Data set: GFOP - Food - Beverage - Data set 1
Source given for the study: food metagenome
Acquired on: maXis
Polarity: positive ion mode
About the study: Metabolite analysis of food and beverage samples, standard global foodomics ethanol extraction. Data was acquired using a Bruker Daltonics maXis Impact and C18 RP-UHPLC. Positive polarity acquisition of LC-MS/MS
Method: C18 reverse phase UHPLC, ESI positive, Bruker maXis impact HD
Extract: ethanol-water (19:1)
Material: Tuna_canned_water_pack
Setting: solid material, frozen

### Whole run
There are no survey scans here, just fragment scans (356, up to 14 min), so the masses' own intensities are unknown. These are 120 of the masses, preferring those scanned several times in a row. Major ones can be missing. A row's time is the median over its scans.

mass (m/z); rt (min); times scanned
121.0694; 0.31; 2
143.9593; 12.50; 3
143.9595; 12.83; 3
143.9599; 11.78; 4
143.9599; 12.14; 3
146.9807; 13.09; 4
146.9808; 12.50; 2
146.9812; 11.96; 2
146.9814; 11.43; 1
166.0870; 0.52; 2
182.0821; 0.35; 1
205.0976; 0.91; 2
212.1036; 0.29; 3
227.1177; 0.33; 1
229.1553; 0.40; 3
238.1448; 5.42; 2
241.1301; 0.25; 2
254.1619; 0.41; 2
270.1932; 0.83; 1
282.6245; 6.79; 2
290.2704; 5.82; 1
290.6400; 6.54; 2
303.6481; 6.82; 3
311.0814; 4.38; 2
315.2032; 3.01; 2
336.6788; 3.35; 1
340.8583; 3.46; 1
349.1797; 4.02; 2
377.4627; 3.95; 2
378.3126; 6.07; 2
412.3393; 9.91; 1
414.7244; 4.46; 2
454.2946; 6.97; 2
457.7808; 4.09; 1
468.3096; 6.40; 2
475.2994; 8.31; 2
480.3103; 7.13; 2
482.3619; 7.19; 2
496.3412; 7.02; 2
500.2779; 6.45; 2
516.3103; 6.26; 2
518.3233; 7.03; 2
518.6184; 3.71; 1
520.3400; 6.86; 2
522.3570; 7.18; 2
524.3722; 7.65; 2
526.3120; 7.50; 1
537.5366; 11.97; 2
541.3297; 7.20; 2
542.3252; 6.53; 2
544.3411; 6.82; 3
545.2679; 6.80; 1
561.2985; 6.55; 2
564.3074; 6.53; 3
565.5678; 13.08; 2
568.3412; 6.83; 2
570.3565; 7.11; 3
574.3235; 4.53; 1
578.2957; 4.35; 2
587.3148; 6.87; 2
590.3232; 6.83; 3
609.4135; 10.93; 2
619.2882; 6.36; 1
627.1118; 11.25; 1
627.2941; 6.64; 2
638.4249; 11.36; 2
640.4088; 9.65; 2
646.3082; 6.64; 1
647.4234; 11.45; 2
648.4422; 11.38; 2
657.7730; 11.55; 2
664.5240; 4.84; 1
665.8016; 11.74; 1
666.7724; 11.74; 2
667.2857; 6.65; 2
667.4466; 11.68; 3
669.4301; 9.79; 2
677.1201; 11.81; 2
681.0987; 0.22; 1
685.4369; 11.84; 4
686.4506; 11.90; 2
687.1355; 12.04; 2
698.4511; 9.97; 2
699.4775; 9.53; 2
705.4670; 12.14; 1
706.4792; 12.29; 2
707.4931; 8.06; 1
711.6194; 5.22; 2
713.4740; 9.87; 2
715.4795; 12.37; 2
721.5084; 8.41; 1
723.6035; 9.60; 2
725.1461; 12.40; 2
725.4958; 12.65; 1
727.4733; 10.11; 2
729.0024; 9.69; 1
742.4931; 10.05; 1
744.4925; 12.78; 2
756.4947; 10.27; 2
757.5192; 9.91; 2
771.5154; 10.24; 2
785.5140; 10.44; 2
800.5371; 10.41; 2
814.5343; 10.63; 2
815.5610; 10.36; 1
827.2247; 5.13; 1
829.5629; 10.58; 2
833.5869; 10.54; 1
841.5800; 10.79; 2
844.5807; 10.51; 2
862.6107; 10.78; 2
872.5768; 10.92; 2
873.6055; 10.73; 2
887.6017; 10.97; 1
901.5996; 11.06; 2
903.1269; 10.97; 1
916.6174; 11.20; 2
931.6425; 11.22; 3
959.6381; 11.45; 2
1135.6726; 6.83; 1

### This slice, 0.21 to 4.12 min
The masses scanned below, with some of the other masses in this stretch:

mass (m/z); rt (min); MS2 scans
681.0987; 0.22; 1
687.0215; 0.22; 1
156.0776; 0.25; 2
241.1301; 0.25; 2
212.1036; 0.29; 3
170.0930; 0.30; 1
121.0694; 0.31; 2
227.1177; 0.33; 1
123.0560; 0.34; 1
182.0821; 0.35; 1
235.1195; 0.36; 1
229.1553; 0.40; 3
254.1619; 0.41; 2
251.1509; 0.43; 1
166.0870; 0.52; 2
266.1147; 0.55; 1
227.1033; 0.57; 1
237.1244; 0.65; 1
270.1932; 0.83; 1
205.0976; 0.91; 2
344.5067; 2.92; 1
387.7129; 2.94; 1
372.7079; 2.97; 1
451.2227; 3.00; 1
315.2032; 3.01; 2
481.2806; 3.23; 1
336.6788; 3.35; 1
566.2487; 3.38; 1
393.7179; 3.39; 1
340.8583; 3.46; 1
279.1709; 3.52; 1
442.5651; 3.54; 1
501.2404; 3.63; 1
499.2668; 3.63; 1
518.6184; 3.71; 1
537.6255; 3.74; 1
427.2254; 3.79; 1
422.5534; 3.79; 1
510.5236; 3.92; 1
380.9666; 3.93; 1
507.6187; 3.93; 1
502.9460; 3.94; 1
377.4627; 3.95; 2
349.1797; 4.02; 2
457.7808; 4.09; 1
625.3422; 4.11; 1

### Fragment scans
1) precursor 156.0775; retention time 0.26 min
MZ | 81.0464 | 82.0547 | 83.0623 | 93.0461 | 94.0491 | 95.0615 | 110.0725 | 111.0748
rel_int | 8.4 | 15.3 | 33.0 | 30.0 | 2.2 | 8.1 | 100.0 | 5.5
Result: Putatively histidine (C6H9N3O2, [M+H]+): NC(Cc1cnc[nH]1)C(=O)O.
Peaks:
110.0725 C5H8N3+ histidine immonium
95.0615 C5H7N2+ (CH3NO2 lost)
93.0461 C5H5N2+ (CH5NO2 lost)

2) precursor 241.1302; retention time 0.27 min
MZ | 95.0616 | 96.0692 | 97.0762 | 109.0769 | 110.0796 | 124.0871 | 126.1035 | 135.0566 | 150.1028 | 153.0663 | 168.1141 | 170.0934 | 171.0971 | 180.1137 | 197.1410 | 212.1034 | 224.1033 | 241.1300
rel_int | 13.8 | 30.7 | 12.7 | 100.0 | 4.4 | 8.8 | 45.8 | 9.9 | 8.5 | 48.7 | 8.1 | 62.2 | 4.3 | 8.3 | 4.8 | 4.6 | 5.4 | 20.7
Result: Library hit: Anserine; C10H16N4O3; [M+H]+; Cn1cncc1CC(N=C(O)CCN)C(=O)O.
Peaks:
241.1300 C10H17N4O3+ (precursor)
197.1410 C9H17N4O+ (CO2 lost)
180.1137 C9H14N3O+ (CH3NO2 lost)
170.0934 C7H12N3O2+ (C3H5NO lost)
168.1141 C8H14N3O+ (C2H3NO2 lost)
153.0663 C7H9N2O2+ from *C(Cc1cncn1C)C(=O)O
150.1028 C8H12N3+ (C2H5NO3 lost)
135.0566 C7H7N2O+ (C3H10N2O2 lost)
126.1035 C6H12N3+ (C4H5NO3 lost)
124.0871 C6H10N3+ (C4H7NO3 lost)
109.0769 C6H9N2+ (C4H8N2O3 lost)
97.0762 C5H9N2+ from *Cc1cncn1C
95.0616 C5H7N2+ from *Cc1cncn1C

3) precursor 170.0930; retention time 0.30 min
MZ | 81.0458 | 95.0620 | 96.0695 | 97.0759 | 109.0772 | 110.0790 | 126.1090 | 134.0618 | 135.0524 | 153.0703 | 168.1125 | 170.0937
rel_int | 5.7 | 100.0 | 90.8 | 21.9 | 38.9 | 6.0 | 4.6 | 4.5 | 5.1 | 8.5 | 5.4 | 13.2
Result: Composition C7H12N3O2+; not identified further. This scan alone may not settle the call. Confidence 0.90.
Peaks:
170.0937 C7H12N3O2+ (precursor)
109.0772 C6H9N2+ (CH3NO2 lost)
97.0759 C5H9N2+ (C2H3NO2 lost)
95.0620 C5H7N2+ (C2H5NO2 lost)
81.0458 C4H5N2+ (C3H7NO2 lost)

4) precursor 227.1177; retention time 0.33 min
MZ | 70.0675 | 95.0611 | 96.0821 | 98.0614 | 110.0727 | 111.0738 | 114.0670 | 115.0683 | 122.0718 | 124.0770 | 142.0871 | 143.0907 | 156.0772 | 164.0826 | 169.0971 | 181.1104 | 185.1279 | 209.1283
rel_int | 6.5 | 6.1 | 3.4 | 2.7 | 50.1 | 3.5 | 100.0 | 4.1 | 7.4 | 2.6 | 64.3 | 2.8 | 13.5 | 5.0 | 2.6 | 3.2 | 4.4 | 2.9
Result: By mass alone: 95.0611 C5H7N2+. No formula scored well. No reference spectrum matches.

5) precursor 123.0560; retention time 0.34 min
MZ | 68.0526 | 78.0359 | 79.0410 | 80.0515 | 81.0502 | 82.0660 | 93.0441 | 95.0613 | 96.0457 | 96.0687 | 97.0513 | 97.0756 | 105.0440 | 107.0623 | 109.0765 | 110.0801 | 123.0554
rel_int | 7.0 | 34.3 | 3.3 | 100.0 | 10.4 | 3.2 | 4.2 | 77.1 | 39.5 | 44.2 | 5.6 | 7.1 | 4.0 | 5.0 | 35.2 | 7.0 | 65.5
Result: Composition C6H7N2O+; not identified further. This scan alone may not settle the call. Some main peaks are unassigned, so the spectrum may be mixed.

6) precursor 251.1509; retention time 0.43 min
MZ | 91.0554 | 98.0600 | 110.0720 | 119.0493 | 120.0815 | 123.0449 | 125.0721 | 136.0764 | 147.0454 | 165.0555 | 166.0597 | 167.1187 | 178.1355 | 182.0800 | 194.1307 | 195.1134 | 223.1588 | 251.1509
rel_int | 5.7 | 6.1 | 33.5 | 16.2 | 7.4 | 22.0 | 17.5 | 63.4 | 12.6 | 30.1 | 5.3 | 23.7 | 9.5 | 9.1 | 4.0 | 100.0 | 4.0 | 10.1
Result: Ion C12H19N4O2+, likely [M+H]+ of C12H18N4O2; structure open. Confidence 0.83.
Peaks:
251.1509 C12H19N4O2+ (precursor)
178.1355 C10H16N3+ (C2H3NO2 lost)
167.1187 C9H15N2O+ (C3H4N2O lost)
165.0555 C7H7N3O2+•
147.0454 C9H7O2+ (C3H12N4 lost)
136.0764 C8H10NO+ (C4H9N3O lost)
125.0721 C6H9N2O+ (C6H10N2O lost)
123.0449 C7H7O2+ (C5H12N4 lost)
120.0815 C8H10N+ (C4H9N3O2 lost)
119.0493 C8H7O+ (C4H12N4O lost)
110.0720 C5H8N3+ (C7H11NO2 lost)
98.0600 C5H8NO+ (C7H11N3O lost)
91.0554 C7H7+ (C5H12N4O2 lost)
Ranked candidates:
Cyclo(histidyl-leucyl), CC(C)CC1NC(=O)C(Cc2cnc[nH]2)NC1=O as [M+H]+, p=48%
Histidinyl-Leucine, CC(C)CC(NC(=O)C(N)Cc1c[nH]cn1)C(=O)O as [M+H-H2O]+, p=3%
none of these, p=49%

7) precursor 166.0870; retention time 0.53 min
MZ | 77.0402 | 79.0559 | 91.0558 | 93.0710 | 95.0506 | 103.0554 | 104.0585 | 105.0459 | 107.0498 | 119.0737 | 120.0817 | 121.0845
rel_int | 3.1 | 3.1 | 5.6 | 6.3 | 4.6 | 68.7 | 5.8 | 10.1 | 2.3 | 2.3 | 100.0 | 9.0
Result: [M+H]+ of Phenylalanine (C9H11NO2); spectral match. NC(Cc1ccccc1)C(=O)O. Compound class: Carboxylic acids and derivatives.
Peaks:
120.0817 C8H10N+ phenylalanine immonium
103.0554 C8H7+ (CH5NO2 lost)
95.0506 C6H7O+ (C3H5NO lost)
93.0710 C7H9+ from *Cc1ccccc1
91.0558 C7H7+ benzyl/tropylium

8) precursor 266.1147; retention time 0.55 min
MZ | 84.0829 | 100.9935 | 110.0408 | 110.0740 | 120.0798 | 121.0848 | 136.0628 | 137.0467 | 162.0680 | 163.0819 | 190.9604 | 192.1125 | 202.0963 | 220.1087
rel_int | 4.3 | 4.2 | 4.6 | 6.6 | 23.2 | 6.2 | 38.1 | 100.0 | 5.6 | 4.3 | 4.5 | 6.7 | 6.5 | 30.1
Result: By mass alone: 136.0628 C5H6N5+. Commonly read as 136.0628 (protonated adenine), though other structures fit. No formula scored well. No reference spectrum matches.

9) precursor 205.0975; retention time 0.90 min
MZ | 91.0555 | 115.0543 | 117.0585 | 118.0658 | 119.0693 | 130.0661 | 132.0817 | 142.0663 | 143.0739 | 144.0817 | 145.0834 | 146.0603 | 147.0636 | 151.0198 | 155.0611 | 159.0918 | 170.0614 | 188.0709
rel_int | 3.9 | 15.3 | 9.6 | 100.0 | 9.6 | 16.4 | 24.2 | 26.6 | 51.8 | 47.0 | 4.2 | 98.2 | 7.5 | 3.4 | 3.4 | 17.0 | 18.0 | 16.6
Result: Level 2: Tryptophan | C11H12N2O2 | [M+H]+ | NC(Cc1c[nH]c2ccccc12)C(=O)O. Compound class: Organoheterocyclic compounds / Indoles and derivatives.
Peaks:
170.0614 C11H8NO+ (H2O + NH3 lost)
146.0603 C9H8NO+ (C2H5NO lost)
144.0817 C10H10N+ (CH3NO2 lost)
143.0739 C10H9N+•
142.0663 C10H8N+ (CH5NO2 lost)
132.0817 C9H10N+ from *Cc1c[nH]c2ccccc12
130.0661 C9H8N+ indolylmethyl (quinolinium)
118.0658 C8H8N+ from *c1c[nH]c2ccccc12
115.0543 C9H7+ (C2H6N2O2 lost)
91.0555 C7H7+ (C4H6N2O2 lost)

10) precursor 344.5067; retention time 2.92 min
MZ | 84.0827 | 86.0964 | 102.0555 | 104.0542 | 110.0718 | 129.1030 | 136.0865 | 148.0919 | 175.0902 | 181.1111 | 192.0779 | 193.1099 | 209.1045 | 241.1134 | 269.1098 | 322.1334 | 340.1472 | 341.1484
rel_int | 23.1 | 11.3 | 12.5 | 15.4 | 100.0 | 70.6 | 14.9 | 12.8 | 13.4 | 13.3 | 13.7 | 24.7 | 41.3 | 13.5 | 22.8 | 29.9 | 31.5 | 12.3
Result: By mass alone: 129.1030 C6H13N2O+, 110.0718 C5H8N3+, 102.0555 C4H8NO2+. Commonly read as 110.0718 (histidine immonium), though other structures fit. No formula scored well. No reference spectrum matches.

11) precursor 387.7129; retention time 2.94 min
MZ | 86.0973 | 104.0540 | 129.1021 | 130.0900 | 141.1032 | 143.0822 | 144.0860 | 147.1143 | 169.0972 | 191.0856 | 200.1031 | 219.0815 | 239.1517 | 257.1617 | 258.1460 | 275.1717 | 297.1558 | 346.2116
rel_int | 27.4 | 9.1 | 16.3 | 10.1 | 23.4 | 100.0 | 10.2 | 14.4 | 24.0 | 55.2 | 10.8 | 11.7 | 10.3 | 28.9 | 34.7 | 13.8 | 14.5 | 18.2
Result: By mass alone: 147.1143 C6H15N2O2+, 143.0822 C6H11N2O2+, 141.1032 C7H13N2O+, 86.0973 C5H12N+. Commonly read as 86.0973 (leucine or isoleucine immonium), though other structures fit. No formula scored well. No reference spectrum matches.

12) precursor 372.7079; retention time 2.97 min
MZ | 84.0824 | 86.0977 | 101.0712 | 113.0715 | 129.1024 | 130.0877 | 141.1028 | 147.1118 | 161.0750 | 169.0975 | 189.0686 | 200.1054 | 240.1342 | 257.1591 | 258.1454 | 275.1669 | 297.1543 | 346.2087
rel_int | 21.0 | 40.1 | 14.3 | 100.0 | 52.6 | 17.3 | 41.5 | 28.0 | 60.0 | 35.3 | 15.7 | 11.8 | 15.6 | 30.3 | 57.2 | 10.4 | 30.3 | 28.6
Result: By mass alone: 130.0877 C6H12NO2+, 113.0715 C5H9N2O+, 101.0712 C4H9N2O+, 86.0977 C5H12N+. Commonly read as 86.0977 (leucine or isoleucine immonium), though other structures fit. No formula scored well. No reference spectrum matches.

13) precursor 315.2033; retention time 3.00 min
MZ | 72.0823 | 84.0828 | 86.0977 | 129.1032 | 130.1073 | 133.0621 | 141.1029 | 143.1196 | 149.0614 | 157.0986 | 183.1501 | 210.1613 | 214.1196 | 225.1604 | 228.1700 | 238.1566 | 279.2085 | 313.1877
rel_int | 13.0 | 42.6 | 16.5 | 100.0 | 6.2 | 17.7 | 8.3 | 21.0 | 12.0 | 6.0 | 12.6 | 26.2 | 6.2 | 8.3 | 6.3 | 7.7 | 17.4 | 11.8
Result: By mass alone: 157.0986 C7H13N2O2+, 143.1196 C7H15N2O+, 129.1032 C6H13N2O+, 86.0977 C5H12N+. Commonly read as 86.0977 (leucine or isoleucine immonium), though other structures fit. No formula scored well. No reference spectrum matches.

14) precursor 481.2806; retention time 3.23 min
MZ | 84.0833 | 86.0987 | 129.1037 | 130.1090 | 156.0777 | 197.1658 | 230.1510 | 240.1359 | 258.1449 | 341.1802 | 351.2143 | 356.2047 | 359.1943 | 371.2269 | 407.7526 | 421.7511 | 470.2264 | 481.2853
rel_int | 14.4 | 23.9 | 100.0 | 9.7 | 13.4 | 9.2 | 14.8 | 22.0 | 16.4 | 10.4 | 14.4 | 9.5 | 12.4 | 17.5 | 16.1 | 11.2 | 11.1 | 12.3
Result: By mass alone: 156.0777 C6H10N3O2+, 129.1037 C6H13N2O+. No formula scored well. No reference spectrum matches.

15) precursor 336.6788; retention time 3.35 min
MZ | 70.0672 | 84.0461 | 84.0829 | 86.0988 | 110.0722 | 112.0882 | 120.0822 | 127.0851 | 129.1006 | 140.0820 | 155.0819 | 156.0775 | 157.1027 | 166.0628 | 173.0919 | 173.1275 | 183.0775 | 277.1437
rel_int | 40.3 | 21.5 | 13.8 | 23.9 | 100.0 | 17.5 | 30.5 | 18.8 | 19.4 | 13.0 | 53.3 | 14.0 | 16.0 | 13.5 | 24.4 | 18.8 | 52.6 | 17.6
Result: By mass alone: 120.0822 C8H10N+, 110.0722 C5H8N3+. Commonly read as 120.0822 (phenylalanine immonium), 110.0722 (histidine immonium), though other structures fit. No formula scored well. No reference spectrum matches.

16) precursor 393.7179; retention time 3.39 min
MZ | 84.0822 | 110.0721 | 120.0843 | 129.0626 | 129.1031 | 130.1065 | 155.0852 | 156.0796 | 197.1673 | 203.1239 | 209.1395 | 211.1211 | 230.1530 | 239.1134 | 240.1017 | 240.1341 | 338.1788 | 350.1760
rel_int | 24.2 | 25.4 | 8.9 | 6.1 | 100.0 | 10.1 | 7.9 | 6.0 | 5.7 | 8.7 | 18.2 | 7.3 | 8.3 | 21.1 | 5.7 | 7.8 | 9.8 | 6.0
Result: By mass alone: 129.1031 C6H13N2O+, 110.0721 C5H8N3+. Commonly read as 110.0721 (histidine immonium), though other structures fit. No formula scored well. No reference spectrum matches.

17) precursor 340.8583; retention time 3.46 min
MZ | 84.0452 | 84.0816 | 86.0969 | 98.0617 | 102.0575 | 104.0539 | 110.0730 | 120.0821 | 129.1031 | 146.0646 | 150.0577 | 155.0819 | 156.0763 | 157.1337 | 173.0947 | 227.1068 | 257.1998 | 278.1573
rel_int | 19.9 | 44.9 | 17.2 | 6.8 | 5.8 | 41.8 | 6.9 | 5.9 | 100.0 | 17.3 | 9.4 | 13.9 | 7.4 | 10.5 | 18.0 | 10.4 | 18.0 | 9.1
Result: By mass alone: 129.1031 C6H13N2O+, 120.0821 C8H10N+, 86.0969 C5H12N+, 84.0816 C5H10N+, 84.0452 C4H6NO+. Commonly read as 86.0969 (leucine or isoleucine immonium), 84.0816 (lysine or pipecolate immonium), 84.0452 (glutamate or glutamine fragment), though other structures fit. No formula scored well. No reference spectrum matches.

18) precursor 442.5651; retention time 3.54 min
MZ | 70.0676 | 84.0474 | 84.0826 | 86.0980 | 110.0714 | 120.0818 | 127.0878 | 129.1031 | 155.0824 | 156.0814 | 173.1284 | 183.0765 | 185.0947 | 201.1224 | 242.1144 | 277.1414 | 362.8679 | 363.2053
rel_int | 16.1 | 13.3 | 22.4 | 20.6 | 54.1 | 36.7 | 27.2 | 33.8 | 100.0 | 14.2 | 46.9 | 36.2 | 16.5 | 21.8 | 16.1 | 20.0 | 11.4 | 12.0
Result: By mass alone: 156.0814 C11H10N+, 155.0824 C7H11N2O2+, 129.1031 C6H13N2O+, 127.0878 C6H11N2O+, 120.0818 C8H10N+. Commonly read as 120.0818 (phenylalanine immonium), though other structures fit. No formula scored well. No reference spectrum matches.

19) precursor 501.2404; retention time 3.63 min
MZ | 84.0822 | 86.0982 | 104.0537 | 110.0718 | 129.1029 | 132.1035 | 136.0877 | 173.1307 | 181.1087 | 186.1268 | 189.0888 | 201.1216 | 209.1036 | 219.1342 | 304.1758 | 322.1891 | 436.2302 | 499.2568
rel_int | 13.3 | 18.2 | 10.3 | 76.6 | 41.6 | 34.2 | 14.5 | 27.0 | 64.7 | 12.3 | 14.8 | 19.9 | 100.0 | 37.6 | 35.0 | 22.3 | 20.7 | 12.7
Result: By mass alone: 136.0877 C7H10N3+, 132.1035 C6H14NO2+, 129.1029 C6H13N2O+, 110.0718 C5H8N3+. Commonly read as 110.0718 (histidine immonium), though other structures fit. No formula scored well. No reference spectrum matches.

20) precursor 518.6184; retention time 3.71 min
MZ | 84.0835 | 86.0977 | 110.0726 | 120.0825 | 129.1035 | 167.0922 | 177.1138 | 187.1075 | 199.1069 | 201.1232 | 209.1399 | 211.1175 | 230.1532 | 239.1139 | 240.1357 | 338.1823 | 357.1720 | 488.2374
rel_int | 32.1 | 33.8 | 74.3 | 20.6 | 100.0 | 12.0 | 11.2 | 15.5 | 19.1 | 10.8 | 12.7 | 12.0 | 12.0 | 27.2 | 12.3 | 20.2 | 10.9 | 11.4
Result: By mass alone: 129.1035 C6H13N2O+, 86.0977 C5H12N+. Commonly read as 86.0977 (leucine or isoleucine immonium), though other structures fit. No formula scored well. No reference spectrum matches.

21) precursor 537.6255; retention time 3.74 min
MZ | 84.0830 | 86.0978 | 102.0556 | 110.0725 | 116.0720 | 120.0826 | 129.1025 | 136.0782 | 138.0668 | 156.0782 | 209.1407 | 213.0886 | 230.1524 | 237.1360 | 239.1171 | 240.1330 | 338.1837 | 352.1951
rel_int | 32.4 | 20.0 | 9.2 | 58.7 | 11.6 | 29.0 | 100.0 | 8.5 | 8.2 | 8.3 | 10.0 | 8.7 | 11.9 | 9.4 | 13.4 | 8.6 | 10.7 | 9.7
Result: By mass alone: 156.0782 C6H10N3O2+, 138.0668 C6H8N3O+, 116.0720 C5H10NO2+, 110.0725 C5H8N3+, 102.0556 C4H8NO2+, 86.0978 C5H12N+. Commonly read as 110.0725 (histidine immonium), 86.0978 (leucine or isoleucine immonium), though other structures fit. No formula scored well. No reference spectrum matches.

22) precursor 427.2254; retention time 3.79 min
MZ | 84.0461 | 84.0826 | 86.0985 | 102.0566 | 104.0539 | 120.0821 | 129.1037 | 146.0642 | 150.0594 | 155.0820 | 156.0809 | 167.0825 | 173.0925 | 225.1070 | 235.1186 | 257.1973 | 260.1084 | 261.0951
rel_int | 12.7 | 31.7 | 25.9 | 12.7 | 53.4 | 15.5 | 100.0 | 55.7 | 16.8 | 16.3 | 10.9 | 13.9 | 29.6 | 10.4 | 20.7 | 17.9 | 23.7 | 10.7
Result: By mass alone: 129.1037 C6H13N2O+, 120.0821 C8H10N+. Commonly read as 120.0821 (phenylalanine immonium), though other structures fit. No formula scored well. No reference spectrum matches.

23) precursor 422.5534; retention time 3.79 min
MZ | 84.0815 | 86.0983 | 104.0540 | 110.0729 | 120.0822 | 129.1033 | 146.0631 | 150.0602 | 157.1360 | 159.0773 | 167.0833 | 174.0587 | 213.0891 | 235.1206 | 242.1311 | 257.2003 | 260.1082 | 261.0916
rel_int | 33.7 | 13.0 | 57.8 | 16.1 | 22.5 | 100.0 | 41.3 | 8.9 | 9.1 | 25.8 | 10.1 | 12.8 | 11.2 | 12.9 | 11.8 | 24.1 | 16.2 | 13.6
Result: By mass alone: 167.0833 C8H11N2O2+, 159.0773 C6H11N2O3+, 129.1033 C6H13N2O+, 120.0822 C8H10N+, 84.0815 C5H10N+. Commonly read as 120.0822 (phenylalanine immonium), 84.0815 (lysine or pipecolate immonium), though other structures fit. No formula scored well. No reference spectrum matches.

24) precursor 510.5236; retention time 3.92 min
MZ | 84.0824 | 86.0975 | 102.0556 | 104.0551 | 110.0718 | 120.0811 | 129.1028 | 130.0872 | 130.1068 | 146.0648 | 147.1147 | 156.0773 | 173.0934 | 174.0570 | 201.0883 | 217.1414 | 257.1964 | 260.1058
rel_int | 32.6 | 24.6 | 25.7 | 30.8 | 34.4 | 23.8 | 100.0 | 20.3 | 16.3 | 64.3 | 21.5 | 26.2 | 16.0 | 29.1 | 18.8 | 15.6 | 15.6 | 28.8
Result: By mass alone: 173.0934 C7H13N2O3+, 130.0872 C6H12NO2+, 120.0811 C8H10N+, 110.0718 C5H8N3+, 102.0556 C4H8NO2+, 86.0975 C5H12N+. Commonly read as 120.0811 (phenylalanine immonium), 110.0718 (histidine immonium), 86.0975 (leucine or isoleucine immonium), though other structures fit. No formula scored well. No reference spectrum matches.

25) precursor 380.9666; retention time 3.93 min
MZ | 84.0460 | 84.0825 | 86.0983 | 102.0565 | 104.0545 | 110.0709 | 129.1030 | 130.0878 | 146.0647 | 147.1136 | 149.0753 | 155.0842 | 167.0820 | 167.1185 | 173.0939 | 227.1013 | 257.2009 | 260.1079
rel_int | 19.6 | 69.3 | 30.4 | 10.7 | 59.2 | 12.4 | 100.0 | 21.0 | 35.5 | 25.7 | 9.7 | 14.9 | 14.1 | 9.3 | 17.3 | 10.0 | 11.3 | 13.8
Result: By mass alone: 173.0939 C7H13N2O3+, 147.1136 C6H15N2O2+, 130.0878 C6H12NO2+, 129.1030 C6H13N2O+. No formula scored well. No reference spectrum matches.

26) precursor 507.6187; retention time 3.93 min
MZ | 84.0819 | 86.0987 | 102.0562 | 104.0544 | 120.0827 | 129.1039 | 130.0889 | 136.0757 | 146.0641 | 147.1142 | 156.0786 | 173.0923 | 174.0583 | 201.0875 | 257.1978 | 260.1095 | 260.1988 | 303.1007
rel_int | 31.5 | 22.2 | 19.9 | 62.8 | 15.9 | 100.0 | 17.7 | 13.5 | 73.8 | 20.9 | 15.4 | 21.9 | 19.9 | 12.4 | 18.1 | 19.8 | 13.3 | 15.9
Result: By mass alone: 147.1142 C6H15N2O2+, 129.1039 C6H13N2O+, 102.0562 C4H8NO2+, 84.0819 C5H10N+. Commonly read as 84.0819 (lysine or pipecolate immonium), though other structures fit. No formula scored well. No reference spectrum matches.

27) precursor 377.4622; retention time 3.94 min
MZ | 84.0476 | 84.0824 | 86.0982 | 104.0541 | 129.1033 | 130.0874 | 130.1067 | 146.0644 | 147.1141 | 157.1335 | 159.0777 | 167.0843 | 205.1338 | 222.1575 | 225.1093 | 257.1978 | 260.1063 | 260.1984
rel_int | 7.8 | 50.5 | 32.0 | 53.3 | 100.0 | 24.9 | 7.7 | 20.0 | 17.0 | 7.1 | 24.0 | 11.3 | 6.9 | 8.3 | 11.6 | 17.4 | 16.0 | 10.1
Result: By mass alone: 159.0777 C6H11N2O3+, 147.1141 C6H15N2O2+, 130.0874 C6H12NO2+, 129.1033 C6H13N2O+. No formula scored well. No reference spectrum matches.

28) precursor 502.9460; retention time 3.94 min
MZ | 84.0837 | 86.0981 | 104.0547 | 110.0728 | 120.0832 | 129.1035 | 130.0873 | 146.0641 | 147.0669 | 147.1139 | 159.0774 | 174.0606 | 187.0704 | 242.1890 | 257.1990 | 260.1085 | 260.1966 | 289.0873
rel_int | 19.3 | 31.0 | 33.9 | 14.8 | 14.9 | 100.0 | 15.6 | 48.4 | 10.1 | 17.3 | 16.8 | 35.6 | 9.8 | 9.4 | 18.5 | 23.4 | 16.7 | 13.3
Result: By mass alone: 159.0774 C6H11N2O3+, 147.1139 C6H15N2O2+, 130.0873 C6H12NO2+, 129.1035 C6H13N2O+. No formula scored well. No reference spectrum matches.

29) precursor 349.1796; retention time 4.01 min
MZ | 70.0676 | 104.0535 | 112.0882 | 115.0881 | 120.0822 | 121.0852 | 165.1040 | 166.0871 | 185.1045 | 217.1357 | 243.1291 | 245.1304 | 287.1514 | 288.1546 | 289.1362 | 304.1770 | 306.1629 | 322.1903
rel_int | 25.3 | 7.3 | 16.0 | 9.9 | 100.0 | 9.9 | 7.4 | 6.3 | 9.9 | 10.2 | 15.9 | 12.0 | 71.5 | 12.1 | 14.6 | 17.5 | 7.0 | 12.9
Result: By mass alone: 165.1040 C9H13N2O+, 120.0822 C8H10N+, 115.0881 C5H11N2O+. Commonly read as 120.0822 (phenylalanine immonium), though other structures fit. No formula scored well. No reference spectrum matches.

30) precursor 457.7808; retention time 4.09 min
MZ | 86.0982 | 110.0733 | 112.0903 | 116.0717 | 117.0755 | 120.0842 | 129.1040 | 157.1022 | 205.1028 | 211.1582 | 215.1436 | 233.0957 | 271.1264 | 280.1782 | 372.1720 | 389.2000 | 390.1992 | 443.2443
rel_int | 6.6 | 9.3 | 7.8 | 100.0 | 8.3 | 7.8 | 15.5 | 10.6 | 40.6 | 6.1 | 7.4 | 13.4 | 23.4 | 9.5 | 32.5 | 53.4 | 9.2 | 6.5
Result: By mass alone: 157.1022 C12H13+, 116.0717 C5H10NO2+. No formula scored well. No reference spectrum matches.

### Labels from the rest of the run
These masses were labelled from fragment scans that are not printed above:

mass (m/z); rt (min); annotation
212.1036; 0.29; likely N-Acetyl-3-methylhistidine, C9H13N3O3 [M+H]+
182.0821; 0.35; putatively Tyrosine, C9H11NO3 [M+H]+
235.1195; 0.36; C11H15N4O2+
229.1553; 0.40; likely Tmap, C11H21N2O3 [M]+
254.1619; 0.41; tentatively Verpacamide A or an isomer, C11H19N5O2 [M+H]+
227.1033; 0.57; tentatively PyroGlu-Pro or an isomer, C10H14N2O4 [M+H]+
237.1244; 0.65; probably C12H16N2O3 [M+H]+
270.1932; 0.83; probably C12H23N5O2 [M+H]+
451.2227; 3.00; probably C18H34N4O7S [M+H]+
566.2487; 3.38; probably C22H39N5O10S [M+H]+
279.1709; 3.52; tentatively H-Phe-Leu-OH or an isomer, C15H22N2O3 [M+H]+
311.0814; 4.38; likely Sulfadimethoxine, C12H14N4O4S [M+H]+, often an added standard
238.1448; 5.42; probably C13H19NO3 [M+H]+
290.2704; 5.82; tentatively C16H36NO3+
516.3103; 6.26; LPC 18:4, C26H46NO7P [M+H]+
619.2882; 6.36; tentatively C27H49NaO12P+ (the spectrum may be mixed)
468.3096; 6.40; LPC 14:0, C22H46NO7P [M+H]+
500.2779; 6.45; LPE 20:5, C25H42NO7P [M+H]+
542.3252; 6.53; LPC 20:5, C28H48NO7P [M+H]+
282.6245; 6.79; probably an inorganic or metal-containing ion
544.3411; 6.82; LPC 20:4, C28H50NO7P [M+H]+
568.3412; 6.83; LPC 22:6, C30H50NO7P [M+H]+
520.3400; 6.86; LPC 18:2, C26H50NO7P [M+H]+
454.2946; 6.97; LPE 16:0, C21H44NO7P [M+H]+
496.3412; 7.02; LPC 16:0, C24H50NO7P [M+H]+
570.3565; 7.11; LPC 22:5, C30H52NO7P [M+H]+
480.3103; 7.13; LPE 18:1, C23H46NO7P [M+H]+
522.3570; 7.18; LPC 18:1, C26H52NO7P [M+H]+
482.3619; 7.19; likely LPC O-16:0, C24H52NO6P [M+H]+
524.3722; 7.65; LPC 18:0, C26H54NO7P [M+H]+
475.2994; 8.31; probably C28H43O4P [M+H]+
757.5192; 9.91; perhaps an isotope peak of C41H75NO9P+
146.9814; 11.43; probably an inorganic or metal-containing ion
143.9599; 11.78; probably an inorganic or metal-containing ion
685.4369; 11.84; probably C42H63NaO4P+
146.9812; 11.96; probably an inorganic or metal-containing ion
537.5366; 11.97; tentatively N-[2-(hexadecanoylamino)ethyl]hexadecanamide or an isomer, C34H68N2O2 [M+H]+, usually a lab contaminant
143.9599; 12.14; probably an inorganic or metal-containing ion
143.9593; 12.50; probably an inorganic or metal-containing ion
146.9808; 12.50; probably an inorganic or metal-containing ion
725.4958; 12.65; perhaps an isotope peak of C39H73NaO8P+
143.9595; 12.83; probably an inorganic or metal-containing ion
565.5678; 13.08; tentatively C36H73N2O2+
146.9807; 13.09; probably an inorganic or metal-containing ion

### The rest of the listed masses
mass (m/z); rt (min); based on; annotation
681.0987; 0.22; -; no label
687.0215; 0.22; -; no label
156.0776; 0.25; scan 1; putatively histidine, C6H9N3O2 [M+H]+
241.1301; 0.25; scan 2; putatively Anserine, C10H16N4O3 [M+H]+
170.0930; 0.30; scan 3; probably C7H12N3O2+
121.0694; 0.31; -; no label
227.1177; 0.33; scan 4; no label
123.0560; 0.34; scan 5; probably C6H7N2O+ (the spectrum may be mixed)
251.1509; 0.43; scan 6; probably C12H18N4O2 [M+H]+
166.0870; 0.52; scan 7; putatively Phenylalanine, C9H11NO2 [M+H]+
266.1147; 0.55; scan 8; no label
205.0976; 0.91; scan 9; putatively Tryptophan, C11H12N2O2 [M+H]+
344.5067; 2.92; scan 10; no label
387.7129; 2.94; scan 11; no label
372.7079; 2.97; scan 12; no label
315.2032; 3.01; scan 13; no label
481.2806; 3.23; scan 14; no label
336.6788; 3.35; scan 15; no label
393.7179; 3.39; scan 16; no label
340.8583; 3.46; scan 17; no label
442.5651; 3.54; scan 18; no label
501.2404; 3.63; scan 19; no label
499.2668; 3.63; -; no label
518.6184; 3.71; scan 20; no label
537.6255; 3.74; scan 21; no label
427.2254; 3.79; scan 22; no label
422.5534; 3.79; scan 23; no label
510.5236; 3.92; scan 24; no label
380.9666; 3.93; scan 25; no label
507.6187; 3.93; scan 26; no label
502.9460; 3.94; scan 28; no label
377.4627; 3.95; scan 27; no label
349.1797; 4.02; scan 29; no label
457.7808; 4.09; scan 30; no label
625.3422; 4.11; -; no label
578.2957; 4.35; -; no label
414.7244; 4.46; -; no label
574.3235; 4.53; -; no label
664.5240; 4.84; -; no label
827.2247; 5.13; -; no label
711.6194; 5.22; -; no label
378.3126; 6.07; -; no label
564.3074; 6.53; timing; probably [M+Na]+ of the molecule that gives 542.3252 (LPC 20:5)
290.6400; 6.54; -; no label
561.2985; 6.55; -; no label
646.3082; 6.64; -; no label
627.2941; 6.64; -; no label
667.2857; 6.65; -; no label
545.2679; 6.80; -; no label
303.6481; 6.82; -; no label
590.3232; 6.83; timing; probably [M+Na]+ of the molecule that gives 568.3412 (LPC 22:6)
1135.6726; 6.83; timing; probably [2M+H]+ of the molecule that gives 568.3412 (LPC 22:6)
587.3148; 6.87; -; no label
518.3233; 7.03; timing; probably [M+Na]+ of the molecule that gives 496.3412 (LPC 16:0)
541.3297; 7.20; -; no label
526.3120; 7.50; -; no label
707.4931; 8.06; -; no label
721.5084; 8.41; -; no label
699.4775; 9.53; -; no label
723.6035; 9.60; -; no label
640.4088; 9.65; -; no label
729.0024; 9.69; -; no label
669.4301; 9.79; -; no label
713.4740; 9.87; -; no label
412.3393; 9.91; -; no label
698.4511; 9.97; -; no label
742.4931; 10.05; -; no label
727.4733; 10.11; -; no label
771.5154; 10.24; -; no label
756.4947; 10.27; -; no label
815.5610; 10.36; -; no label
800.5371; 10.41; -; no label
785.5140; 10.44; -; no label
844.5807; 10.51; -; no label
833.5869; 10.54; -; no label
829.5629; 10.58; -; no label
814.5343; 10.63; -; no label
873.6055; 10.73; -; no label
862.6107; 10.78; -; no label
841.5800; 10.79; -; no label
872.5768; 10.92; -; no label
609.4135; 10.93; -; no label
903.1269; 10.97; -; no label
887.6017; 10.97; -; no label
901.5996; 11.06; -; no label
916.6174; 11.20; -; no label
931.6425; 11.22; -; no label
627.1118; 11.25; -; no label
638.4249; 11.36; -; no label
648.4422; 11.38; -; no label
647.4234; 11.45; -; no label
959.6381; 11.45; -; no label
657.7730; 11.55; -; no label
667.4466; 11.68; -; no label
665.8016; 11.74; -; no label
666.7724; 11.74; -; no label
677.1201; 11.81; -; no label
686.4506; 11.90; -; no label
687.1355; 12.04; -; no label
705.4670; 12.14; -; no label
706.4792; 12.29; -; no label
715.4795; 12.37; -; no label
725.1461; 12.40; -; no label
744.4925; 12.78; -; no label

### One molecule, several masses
- At 6.53 min, 2 masses probably come from one molecule, LPC 20:5 (C28H48NO7P): 542.3252 [M+H]+ and 564.3074 [M+Na]+.
- At 6.83 min, 3 masses probably come from one molecule, LPC 22:6 (C30H50NO7P): 568.3412 [M+H]+, 590.3232 [M+Na]+ and 1135.6726 [2M+H]+.
- At 7.02 min, 2 masses probably come from one molecule, LPC 16:0 (C24H50NO7P): 496.3412 [M+H]+ and 518.3233 [M+Na]+.